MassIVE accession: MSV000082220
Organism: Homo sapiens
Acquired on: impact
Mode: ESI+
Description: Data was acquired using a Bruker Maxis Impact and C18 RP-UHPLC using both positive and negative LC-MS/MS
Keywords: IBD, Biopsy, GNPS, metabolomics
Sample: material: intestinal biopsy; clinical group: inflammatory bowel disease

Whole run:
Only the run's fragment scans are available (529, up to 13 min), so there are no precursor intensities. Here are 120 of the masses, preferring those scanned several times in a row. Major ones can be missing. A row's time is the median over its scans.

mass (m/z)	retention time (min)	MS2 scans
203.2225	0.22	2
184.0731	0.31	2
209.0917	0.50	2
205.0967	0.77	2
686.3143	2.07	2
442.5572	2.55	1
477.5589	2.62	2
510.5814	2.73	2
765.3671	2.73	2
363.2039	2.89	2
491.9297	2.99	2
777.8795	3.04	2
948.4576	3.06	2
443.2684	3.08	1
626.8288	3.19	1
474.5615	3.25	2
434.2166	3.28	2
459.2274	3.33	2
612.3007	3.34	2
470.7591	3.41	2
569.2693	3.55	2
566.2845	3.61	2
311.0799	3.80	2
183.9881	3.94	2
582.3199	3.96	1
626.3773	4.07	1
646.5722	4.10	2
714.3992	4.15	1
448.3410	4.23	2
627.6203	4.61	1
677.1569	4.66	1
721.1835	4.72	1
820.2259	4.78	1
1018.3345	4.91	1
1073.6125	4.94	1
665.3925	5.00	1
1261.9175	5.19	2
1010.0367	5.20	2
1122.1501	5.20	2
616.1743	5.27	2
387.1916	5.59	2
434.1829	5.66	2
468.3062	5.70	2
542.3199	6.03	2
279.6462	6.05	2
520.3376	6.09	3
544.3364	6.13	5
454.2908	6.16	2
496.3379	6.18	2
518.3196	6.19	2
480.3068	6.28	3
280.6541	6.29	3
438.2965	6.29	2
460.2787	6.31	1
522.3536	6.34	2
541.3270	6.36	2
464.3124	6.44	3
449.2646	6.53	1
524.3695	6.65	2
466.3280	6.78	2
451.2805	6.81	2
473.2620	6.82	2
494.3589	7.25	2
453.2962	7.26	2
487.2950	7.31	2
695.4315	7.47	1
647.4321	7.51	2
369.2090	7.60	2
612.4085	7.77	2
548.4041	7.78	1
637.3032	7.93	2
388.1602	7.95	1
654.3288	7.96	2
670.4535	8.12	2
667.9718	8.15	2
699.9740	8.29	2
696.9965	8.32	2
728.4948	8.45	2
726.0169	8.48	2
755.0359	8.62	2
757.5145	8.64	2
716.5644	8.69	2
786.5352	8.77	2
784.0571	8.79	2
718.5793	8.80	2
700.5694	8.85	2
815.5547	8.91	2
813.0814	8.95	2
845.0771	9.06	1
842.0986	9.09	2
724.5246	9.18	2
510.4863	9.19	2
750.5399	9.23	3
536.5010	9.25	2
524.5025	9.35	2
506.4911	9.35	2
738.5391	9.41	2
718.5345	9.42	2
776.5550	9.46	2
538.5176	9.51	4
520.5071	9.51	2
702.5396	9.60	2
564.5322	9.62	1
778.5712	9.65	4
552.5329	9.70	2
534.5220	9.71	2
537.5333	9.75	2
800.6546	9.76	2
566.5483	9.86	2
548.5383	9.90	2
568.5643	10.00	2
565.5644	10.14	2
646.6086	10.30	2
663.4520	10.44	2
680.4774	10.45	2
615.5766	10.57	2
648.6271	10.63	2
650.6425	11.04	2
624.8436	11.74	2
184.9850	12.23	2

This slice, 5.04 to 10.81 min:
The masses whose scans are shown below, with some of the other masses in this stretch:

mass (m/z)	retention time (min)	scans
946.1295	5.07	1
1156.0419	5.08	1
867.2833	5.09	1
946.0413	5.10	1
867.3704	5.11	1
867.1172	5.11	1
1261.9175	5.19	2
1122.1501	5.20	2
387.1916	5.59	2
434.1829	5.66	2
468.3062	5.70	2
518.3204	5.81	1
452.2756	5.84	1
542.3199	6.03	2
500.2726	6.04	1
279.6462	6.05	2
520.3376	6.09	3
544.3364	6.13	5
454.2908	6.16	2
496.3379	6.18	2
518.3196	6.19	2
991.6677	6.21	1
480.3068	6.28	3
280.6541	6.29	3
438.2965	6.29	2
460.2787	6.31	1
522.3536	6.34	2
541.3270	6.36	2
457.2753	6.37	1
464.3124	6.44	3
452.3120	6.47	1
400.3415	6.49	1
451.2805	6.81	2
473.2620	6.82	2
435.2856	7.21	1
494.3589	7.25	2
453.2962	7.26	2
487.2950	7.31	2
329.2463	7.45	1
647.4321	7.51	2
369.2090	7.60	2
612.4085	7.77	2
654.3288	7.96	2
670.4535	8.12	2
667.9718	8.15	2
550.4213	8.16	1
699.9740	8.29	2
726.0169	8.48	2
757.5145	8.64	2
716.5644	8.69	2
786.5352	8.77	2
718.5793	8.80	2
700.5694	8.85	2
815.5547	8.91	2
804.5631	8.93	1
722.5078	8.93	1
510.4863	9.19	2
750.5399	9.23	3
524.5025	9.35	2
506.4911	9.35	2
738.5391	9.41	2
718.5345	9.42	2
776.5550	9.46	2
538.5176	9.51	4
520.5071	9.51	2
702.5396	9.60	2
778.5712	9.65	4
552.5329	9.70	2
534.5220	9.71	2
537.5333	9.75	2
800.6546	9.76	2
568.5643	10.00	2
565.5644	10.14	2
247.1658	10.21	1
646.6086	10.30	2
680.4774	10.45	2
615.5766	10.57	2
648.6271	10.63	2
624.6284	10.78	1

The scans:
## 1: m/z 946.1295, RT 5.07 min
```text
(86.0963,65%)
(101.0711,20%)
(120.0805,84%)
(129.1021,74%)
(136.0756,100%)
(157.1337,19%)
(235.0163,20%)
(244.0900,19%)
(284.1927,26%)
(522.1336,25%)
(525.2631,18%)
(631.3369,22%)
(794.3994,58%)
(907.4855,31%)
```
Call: By mass alone: 157.1337 C8H17N2O+, 136.0756 C8H10NO+, 120.0805 C8H10N+, 101.0711 C4H9N2O+, 86.0963 C5H12N+. Commonly read as 136.0756 (tyrosine immonium), 120.0805 (phenylalanine immonium), 86.0963 (leucine or isoleucine immonium), though other structures fit.

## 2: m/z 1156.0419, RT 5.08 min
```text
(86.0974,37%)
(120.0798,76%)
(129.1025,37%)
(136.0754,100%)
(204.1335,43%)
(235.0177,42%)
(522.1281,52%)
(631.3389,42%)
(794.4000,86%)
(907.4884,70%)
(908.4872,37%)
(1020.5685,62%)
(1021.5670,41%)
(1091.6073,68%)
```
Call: By mass alone: 136.0754 C8H10NO+, 120.0798 C8H10N+. Commonly read as 136.0754 (tyrosine immonium), 120.0798 (phenylalanine immonium), though other structures fit.

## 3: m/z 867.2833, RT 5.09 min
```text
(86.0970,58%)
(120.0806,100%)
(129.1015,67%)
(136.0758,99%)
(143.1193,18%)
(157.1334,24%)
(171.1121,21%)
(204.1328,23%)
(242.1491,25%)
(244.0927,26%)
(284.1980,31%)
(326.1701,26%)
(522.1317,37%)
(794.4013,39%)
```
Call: By mass alone: 157.1334 C8H17N2O+, 136.0758 C8H10NO+, 120.0806 C8H10N+, 86.0970 C5H12N+. Commonly read as 136.0758 (tyrosine immonium), 120.0806 (phenylalanine immonium), 86.0970 (leucine or isoleucine immonium), though other structures fit.

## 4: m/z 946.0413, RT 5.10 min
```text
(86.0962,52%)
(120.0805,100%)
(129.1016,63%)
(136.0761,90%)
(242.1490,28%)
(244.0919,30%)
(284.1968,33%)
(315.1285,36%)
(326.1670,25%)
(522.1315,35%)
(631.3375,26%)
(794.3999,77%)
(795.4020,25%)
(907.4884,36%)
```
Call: By mass alone: 136.0761 C8H10NO+, 120.0805 C8H10N+, 86.0962 C5H12N+. Commonly read as 136.0761 (tyrosine immonium), 120.0805 (phenylalanine immonium), 86.0962 (leucine or isoleucine immonium), though other structures fit.

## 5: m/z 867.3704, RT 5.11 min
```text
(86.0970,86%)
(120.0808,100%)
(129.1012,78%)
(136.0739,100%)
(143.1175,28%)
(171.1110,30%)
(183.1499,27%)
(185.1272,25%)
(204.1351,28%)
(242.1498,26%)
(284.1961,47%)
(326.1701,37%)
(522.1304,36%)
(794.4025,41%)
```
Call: By mass alone: 143.1175 C7H15N2O+, 120.0808 C8H10N+, 86.0970 C5H12N+. Commonly read as 120.0808 (phenylalanine immonium), 86.0970 (leucine or isoleucine immonium), though other structures fit.

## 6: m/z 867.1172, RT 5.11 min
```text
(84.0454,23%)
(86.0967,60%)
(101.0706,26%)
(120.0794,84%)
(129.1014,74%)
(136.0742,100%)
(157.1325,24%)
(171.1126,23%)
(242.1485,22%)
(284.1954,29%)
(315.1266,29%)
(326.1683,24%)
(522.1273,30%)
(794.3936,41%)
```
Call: By mass alone: 171.1126 C8H15N2O2+, 101.0706 C4H9N2O+, 86.0967 C5H12N+. Commonly read as 86.0967 (leucine or isoleucine immonium), though other structures fit.

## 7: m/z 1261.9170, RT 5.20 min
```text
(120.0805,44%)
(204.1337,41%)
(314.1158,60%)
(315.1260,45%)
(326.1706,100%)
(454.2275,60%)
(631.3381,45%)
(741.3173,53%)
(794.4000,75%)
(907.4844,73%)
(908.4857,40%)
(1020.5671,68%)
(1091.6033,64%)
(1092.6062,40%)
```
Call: By mass alone: 120.0805 C8H10N+. Commonly read as 120.0805 (phenylalanine immonium), though other structures fit.

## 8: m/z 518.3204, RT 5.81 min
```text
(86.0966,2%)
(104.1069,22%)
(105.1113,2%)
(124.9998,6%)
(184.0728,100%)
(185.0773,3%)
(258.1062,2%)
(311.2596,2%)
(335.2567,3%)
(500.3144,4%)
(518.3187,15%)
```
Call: Lipid: LPC 18:3 (C26H48NO7P, [M+H]+). Double-bond position and branching are not determined.
Annotated peaks: 518.3187 = C26H49NO7P+ precursor; 500.3144 = C26H47NO6P+; 184.0728 = C5H15NO4P+; 124.9998 = C2H6O4P+; 104.1069 = C5H14NO+

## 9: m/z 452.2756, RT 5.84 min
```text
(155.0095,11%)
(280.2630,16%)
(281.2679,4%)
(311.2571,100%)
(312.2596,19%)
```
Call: [M+H]+ of LPE 16:1, C21H42NO7P (rule-based lipid annotation).
Annotated peaks: 311.2571 = C19H35O3+; 280.2630 = C18H34NO+; 155.0095 = C3H8O5P+

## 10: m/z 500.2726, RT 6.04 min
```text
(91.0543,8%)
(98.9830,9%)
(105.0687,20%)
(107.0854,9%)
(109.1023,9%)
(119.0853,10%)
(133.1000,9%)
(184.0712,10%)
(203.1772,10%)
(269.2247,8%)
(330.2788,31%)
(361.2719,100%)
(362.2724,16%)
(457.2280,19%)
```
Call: Likely formula C23H44NO7P ([M+Na]+, ion C23H44NNaO7P+). This scan alone may not settle the call. Estimated probability 0.92.
Annotated peaks: 361.2719 = C21H38NaO3+; 330.2788 = C22H36NO+; 269.2247 = C20H29+; 133.1000 = C10H13+; 119.0853 = C9H11+; 107.0854 = C8H11+; 105.0687 = C8H9+; 91.0543 = C7H7+

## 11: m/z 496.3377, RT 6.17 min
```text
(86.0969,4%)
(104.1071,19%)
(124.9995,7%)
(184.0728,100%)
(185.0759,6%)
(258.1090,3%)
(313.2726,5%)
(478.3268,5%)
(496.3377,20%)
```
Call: Lipid: LPC 16:0 (C24H50NO7P, [M+H]+). Branching and the place of the chain on the backbone are not determined.
Annotated peaks: 496.3377 = C24H51NO7P+ precursor; 478.3268 = C24H49NO6P+; 313.2726 = C19H37O3+; 184.0728 = C5H15NO4P+; 124.9995 = C2H6O4P+; 104.1071 = C5H14NO+

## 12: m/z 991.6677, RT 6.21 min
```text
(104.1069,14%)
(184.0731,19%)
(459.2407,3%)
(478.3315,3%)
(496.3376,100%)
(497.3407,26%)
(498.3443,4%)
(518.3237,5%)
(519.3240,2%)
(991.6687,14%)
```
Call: Elutes with scan 11, and the two masses fit one molecule, C24H50NO7P, as [M+H]+ there and [2M+H]+ here. That would make the ion C48H101N2O14P2+.
Annotated peaks: 991.6687 = C48H101N2O14P2+ precursor; 496.3376 = C24H51NO7P+; 184.0731 = C5H15NO4P+; 104.1069 = C5H14NO+

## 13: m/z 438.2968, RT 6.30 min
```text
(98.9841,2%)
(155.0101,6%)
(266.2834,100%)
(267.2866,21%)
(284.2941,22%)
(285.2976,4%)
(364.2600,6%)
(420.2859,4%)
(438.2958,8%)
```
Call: Lipid LPE O-16:1 (C21H44NO6P, [M+H]+), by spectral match. The chain is known only by its carbons and double bonds.
Annotated peaks: 438.2958 = C21H45NO6P+ precursor; 420.2859 = C21H43NO5P+; 364.2600 = C18H39NO4P+; 284.2941 = C18H38NO+; 266.2834 = C18H36N+; 155.0101 = C3H8O5P+; 98.9841 = H4O4P+

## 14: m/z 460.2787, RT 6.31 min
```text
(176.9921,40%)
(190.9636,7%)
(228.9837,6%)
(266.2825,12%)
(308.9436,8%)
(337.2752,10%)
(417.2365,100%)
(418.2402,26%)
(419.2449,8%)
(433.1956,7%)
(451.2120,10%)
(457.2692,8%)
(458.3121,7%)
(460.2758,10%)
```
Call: Comes out with scan 13, and together they fit one molecule, C21H44NO6P, as [M+H]+ there and [M+Na]+ here. [M+Na]+ of LPE O-16:1, C21H44NO6P. This ion alone may not settle the call. Estimated probability 0.91.
Annotated peaks: 460.2758 = C21H44NNaO6P+ precursor; 417.2365 = C19H39NaO6P+; 266.2825 = C18H36N+; 176.9921 = C3H7NaO5P+

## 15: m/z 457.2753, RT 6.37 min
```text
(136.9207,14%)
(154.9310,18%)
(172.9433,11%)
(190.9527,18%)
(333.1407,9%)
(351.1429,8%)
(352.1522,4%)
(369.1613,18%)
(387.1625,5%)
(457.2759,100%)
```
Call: Ion formula C22H42NaO8+; adduct and structure open. This ion alone may not settle the call.

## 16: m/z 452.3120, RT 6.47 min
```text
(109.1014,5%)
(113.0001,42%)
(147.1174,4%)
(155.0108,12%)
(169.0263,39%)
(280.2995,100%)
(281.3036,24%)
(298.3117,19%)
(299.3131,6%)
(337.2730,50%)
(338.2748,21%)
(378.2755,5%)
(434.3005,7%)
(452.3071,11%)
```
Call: Likely formula C22H46NO6P ([M+H]+, ion C22H47NO6P+). Estimated probability 0.97. Likely class: Glycerophospholipids.
Annotated peaks: 434.3005 = C22H45NO5P+; 378.2755 = C19H41NO4P+; 337.2730 = C21H37O3+; 280.2995 = C19H38N+; 169.0263 = C4H10O5P+; 155.0108 = C3H8O5P+; 147.1174 = C11H15+; 113.0001 = CH6O4P+; 109.1014 = C8H13+

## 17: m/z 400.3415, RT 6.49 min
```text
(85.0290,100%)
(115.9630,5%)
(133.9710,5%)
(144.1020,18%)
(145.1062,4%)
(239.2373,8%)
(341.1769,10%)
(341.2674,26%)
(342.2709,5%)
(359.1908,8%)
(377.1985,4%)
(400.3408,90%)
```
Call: Lipid: CAR 16:0 (C23H45NO4, [M+H]+).
Annotated peaks: 400.3408 = C23H46NO4+ precursor; 341.2674 = C20H37O4+; 239.2373 = C16H31O+; 144.1020 = C7H14NO2+; 85.0290 = C4H5O2+

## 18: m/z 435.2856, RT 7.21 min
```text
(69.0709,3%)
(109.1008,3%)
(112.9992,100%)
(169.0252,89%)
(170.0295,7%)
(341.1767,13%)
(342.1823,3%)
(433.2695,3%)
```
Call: Likely formula C22H43O6P ([M+H]+, ion C22H44O6P+). Estimated probability 0.94.
Candidates for C22H43O6P [M+H]+, with the chance of each: CCCCCCCCC=CCCCCCCC=COCC(O)COP(=O)(O)OC (in silico) 15%; none of these 85%
Annotated peaks: 169.0252 = C4H10O5P+; 112.9992 = CH6O4P+

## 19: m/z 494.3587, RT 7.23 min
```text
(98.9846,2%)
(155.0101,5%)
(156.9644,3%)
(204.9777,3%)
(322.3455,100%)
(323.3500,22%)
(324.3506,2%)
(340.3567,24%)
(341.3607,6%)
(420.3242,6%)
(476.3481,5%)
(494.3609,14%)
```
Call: Lipid LPE O-20:1 (C25H52NO6P, [M+H]+), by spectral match. Double-bond position and branching are not determined.
Annotated peaks: 494.3609 = C25H53NO6P+ precursor; 476.3481 = C25H51NO5P+; 420.3242 = C22H47NO4P+; 340.3567 = C22H46NO+; 322.3455 = C22H44N+; 155.0101 = C3H8O5P+

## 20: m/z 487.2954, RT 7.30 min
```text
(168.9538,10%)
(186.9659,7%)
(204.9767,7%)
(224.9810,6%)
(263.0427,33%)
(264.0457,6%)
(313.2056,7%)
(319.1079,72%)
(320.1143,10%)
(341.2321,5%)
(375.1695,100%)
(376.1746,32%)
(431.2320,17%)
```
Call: Tentatively CC(C)(C)c1cc2c(c(C(C)(C)C)c1)OP(=O)(O)Oc1c(cc(C(C)(C)C)cc1C(C)(C)C)C2 (C29H43O4P, [M+H]+). This scan alone may not settle the call. Estimated probability 0.53.
Candidates for C29H43O4P [M+H]+, with the chance of each: CC(C)(C)c1cc2c(c(C(C)(C)C)c1)OP(=O)(O)Oc1c(cc(C(C)(C)C)cc1C(C)(C)C)C2 53%; none of these 47%
Annotated peaks: 431.2320 = C25H36O4P+; 375.1695 = C21H28O4P+; 319.1079 = C17H20O4P+

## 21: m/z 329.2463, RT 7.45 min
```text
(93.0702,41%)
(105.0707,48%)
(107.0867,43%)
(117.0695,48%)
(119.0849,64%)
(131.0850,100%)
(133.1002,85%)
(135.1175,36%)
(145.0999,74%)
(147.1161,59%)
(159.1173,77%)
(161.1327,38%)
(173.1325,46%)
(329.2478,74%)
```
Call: Ion formula C22H33O2+; adduct and structure open. Estimated probability 1.00.
Annotated peaks: 329.2478 = C22H33O2+ precursor; 173.1325 = C13H17+; 161.1327 = C12H17+; 159.1173 = C12H15+; 147.1161 = C11H15+; 135.1175 = C10H15+; 133.1002 = C10H13+; 131.0850 = C10H11+; 119.0849 = C9H11+; 117.0695 = C9H9+; 93.0702 = C7H9+

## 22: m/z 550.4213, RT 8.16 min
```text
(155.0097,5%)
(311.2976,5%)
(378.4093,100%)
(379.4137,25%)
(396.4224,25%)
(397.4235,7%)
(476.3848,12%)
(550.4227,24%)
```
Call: Likely formula C29H60NO6P ([M+H]+, ion C29H61NO6P+). Estimated probability 0.92.
Annotated peaks: 550.4227 = C29H61NO6P+ precursor; 476.3848 = C26H55NO4P+; 378.4093 = C26H52N+; 155.0097 = C3H8O5P+

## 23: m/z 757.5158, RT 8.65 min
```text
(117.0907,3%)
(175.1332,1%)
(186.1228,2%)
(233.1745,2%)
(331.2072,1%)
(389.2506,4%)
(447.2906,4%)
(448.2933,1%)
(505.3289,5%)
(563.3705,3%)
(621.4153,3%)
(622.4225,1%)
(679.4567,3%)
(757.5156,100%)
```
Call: By mass alone: 117.0907 C6H13O2+.

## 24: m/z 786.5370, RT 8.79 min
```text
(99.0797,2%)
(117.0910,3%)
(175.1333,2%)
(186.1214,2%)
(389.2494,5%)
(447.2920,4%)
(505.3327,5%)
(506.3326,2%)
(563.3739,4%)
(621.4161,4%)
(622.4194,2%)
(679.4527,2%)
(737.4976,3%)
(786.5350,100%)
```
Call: By mass alone: 117.0910 C6H13O2+.

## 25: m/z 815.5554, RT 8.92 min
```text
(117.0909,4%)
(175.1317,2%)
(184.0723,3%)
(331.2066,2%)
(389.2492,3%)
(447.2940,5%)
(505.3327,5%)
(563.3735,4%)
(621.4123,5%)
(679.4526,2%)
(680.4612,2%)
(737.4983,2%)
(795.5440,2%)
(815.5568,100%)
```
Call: By mass alone: 117.0909 C6H13O2+.

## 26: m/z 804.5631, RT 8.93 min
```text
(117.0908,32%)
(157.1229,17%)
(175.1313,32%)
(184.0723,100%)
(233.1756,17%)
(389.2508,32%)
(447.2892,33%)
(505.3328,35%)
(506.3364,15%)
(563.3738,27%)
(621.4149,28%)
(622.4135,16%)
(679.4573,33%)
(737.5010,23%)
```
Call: By mass alone: 117.0908 C6H13O2+.

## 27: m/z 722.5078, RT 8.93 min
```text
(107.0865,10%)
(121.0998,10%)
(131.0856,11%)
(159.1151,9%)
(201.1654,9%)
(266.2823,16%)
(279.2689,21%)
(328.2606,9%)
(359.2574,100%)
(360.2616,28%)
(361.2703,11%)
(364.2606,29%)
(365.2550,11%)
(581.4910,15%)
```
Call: Tentatively the lipid PE O-36:6 (C41H72NO7P, [M+H]+). Estimated probability 0.61.
Annotated peaks: 581.4910 = C39H65O3+; 365.2550 = C21H35NO4+•; 364.2606 = C18H39NO4P+; 359.2574 = C23H35O3+; 279.2689 = C19H35O+; 131.0856 = C10H11+

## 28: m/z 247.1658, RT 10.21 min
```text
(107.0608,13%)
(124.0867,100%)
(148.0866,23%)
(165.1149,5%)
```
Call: Best ion formula, uncertain: C12H19N6+. Estimated probability 0.74.
Annotated peaks: 148.0866 = C8H10N3+; 124.0867 = C6H10N3+; 107.0608 = C6H7N2+

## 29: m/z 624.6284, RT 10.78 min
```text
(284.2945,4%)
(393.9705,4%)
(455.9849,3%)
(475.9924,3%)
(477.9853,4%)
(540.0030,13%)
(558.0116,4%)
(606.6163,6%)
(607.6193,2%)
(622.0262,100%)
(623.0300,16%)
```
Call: Best ion formula, uncertain: C40H82NO3+. Some main peaks are unassigned, so the spectrum may be mixed.

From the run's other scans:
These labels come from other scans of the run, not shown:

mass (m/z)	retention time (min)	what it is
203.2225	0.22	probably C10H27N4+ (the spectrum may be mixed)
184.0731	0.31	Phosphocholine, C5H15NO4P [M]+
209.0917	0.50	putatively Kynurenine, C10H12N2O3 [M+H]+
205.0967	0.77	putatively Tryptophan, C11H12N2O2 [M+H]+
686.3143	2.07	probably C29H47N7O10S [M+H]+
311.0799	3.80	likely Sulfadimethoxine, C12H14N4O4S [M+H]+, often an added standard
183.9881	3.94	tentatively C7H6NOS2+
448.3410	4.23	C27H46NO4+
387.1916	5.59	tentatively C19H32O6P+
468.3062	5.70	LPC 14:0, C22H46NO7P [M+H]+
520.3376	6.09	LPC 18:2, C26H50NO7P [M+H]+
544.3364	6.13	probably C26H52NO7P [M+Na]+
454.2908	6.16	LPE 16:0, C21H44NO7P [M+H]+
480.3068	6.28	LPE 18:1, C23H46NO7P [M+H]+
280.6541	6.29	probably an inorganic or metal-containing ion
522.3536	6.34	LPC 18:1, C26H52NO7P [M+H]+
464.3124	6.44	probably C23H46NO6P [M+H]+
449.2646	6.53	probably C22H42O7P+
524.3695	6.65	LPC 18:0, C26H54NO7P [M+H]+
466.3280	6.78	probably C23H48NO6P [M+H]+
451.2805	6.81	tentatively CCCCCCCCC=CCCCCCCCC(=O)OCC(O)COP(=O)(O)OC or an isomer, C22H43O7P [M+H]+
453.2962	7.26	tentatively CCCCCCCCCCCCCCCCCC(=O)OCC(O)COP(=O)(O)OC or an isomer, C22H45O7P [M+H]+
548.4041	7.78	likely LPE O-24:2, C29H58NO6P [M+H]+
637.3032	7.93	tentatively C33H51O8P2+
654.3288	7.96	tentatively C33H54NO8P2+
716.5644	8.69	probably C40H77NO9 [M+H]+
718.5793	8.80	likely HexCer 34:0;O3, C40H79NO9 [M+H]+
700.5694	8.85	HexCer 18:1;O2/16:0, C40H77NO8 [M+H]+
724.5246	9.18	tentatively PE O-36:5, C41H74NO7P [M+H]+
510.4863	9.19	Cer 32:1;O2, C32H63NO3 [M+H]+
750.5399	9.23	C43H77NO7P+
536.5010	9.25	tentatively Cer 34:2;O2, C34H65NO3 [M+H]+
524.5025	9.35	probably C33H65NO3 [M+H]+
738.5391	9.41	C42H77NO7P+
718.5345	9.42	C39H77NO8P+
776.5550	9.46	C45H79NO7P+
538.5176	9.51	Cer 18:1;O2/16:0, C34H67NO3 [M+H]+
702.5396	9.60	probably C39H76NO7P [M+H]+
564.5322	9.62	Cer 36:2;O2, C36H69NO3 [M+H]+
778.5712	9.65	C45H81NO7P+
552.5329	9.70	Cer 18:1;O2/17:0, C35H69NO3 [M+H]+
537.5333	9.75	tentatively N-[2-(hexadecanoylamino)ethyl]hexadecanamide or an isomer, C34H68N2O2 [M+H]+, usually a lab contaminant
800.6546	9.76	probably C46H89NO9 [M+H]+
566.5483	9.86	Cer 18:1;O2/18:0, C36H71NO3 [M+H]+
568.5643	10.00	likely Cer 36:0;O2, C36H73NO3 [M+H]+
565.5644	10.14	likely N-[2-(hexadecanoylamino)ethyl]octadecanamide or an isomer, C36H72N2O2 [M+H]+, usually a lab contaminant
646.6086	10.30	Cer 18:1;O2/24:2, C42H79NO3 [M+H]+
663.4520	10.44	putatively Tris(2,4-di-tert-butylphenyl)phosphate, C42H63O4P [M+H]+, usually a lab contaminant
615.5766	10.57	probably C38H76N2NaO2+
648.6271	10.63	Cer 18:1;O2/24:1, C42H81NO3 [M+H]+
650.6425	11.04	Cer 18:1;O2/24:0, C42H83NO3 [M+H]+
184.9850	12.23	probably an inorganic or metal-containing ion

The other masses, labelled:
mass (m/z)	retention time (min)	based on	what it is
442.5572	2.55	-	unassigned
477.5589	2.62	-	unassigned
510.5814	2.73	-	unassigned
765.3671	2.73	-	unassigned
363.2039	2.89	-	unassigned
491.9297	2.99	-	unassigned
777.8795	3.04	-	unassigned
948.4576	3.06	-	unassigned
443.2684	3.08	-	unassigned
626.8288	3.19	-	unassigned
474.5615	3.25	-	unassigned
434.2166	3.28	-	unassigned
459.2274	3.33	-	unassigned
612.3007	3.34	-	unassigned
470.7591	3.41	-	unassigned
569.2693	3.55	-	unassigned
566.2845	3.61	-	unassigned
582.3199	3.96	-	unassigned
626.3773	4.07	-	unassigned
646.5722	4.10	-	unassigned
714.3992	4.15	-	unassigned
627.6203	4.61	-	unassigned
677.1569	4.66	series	likely an ethoxylated polymer, one of a series 44.026 Da apart in neutral mass
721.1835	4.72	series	likely an ethoxylated polymer, one of a series 44.026 Da apart in neutral mass
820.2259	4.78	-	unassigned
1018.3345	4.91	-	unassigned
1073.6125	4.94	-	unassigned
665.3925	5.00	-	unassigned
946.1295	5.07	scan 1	unassigned
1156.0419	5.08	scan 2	unassigned
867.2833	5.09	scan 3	unassigned
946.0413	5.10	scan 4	unassigned
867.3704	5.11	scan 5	unassigned
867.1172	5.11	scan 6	unassigned
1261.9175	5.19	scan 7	unassigned
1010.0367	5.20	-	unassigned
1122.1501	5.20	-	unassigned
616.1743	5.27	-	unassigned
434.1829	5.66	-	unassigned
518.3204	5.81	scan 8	LPC 18:3, C26H48NO7P [M+H]+
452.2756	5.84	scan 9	LPE 16:1, C21H42NO7P [M+H]+
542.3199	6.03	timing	probably [M+Na]+ of the molecule that gives 520.3376 (LPC 18:2)
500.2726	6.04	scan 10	probably C23H44NO7P [M+Na]+
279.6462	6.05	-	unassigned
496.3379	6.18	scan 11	LPC 16:0, C24H50NO7P [M+H]+
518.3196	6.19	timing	probably [M+Na]+ of the molecule that gives 496.3379 (LPC 16:0)
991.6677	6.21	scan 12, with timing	probably [2M+H]+ of the molecule that gives 496.3379 (LPC 16:0)
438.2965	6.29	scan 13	putatively LPE O-16:1, C21H44NO6P [M+H]+
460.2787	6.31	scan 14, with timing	probably [M+Na]+ of the molecule that gives 438.2965 (putatively LPE O-16:1)
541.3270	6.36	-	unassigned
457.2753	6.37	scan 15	probably C22H42NaO8+
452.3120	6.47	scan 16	probably C22H46NO6P [M+H]+
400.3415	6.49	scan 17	CAR 16:0, C23H45NO4 [M+H]+
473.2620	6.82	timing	probably [M+Na]+ of the molecule that gives 451.2805 (tentatively CCCCCCCCC=CCCCCCCCC(=O)OCC(O)COP(=O)(O)OC or an isomer)
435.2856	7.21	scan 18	probably C22H43O6P [M+H]+
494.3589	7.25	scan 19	putatively LPE O-20:1, C25H52NO6P [M+H]+
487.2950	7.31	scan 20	tentatively CC(C)(C)c1cc2c(c(C(C)(C)C)c1)OP(=O)(O)Oc1c(cc(C(C)(C)C)cc1C(C)(C)C)C2, C29H43O4P [M+H]+, usually a lab contaminant
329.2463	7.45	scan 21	C22H33O2+
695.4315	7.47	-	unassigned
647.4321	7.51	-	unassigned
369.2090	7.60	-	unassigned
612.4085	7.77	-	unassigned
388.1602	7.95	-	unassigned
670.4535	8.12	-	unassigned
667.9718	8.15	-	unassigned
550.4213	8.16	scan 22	probably C29H60NO6P [M+H]+
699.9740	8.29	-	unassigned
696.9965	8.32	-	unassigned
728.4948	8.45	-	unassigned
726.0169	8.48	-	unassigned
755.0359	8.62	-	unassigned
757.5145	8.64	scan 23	unassigned
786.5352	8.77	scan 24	unassigned
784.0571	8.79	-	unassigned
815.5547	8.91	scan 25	unassigned
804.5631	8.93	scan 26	unassigned
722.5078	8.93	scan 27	tentatively PE O-36:6, C41H72NO7P [M+H]+
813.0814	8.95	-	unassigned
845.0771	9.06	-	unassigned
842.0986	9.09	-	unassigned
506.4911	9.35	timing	probably [M+H-H2O]+ of the molecule that gives 524.5025 (C33H65NO3)
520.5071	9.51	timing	probably [M+H-H2O]+ of the molecule that gives 538.5176 (Cer 18:1;O2/16:0)
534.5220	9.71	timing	probably [M+H-H2O]+ of the molecule that gives 552.5329 (Cer 18:1;O2/17:0)
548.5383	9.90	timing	probably [M+H-H2O]+ of the molecule that gives 566.5483 (Cer 18:1;O2/18:0)
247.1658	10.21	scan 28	tentatively C12H19N6+
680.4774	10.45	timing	probably [M+NH4]+ of the molecule that gives 663.4520 (putatively Tris(2,4-di-tert-butylphenyl)phosphate), usually a lab contaminant
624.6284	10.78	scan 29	tentatively C40H82NO3+ (the spectrum may be mixed)
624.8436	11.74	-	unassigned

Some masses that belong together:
- At 6.09 min, 2 masses probably come from one molecule, LPC 18:2 (C26H50NO7P): 520.3376 [M+H]+ and 542.3199 [M+Na]+.
- At 6.18 min, 3 masses probably come from one molecule, LPC 16:0 (C24H50NO7P): 496.3379 [M+H]+, 518.3196 [M+Na]+ and 991.6677 [2M+H]+.
- At 6.29 min, 2 masses probably come from one molecule, putatively LPE O-16:1 (C21H44NO6P): 438.2965 [M+H]+ and 460.2787 [M+Na]+.
- At 6.81 min, 2 masses probably come from one molecule, tentatively CCCCCCCCC=CCCCCCCCC(=O)OCC(O)COP(=O)(O)OC or an isomer (C22H43O7P): 451.2805 [M+H]+ and 473.2620 [M+Na]+.
- At 9.35 min, 2 masses probably come from one molecule, C33H65NO3: 524.5025 [M+H]+ and 506.4911 [M+H-H2O]+.
- At 9.51 min, 2 masses probably come from one molecule, Cer 18:1;O2/16:0 (C34H67NO3): 538.5176 [M+H]+ and 520.5071 [M+H-H2O]+.
- At 9.70 min, 2 masses probably come from one molecule, Cer 18:1;O2/17:0 (C35H69NO3): 552.5329 [M+H]+ and 534.5220 [M+H-H2O]+.
- At 9.86 min, 2 masses probably come from one molecule, Cer 18:1;O2/18:0 (C36H71NO3): 566.5483 [M+H]+ and 548.5383 [M+H-H2O]+.
- At 10.44 min, 2 masses probably come from one molecule, putatively Tris(2,4-di-tert-butylphenyl)phosphate (C42H63O4P), usually a lab contaminant: 663.4520 [M+H]+ and 680.4774 [M+NH4]+.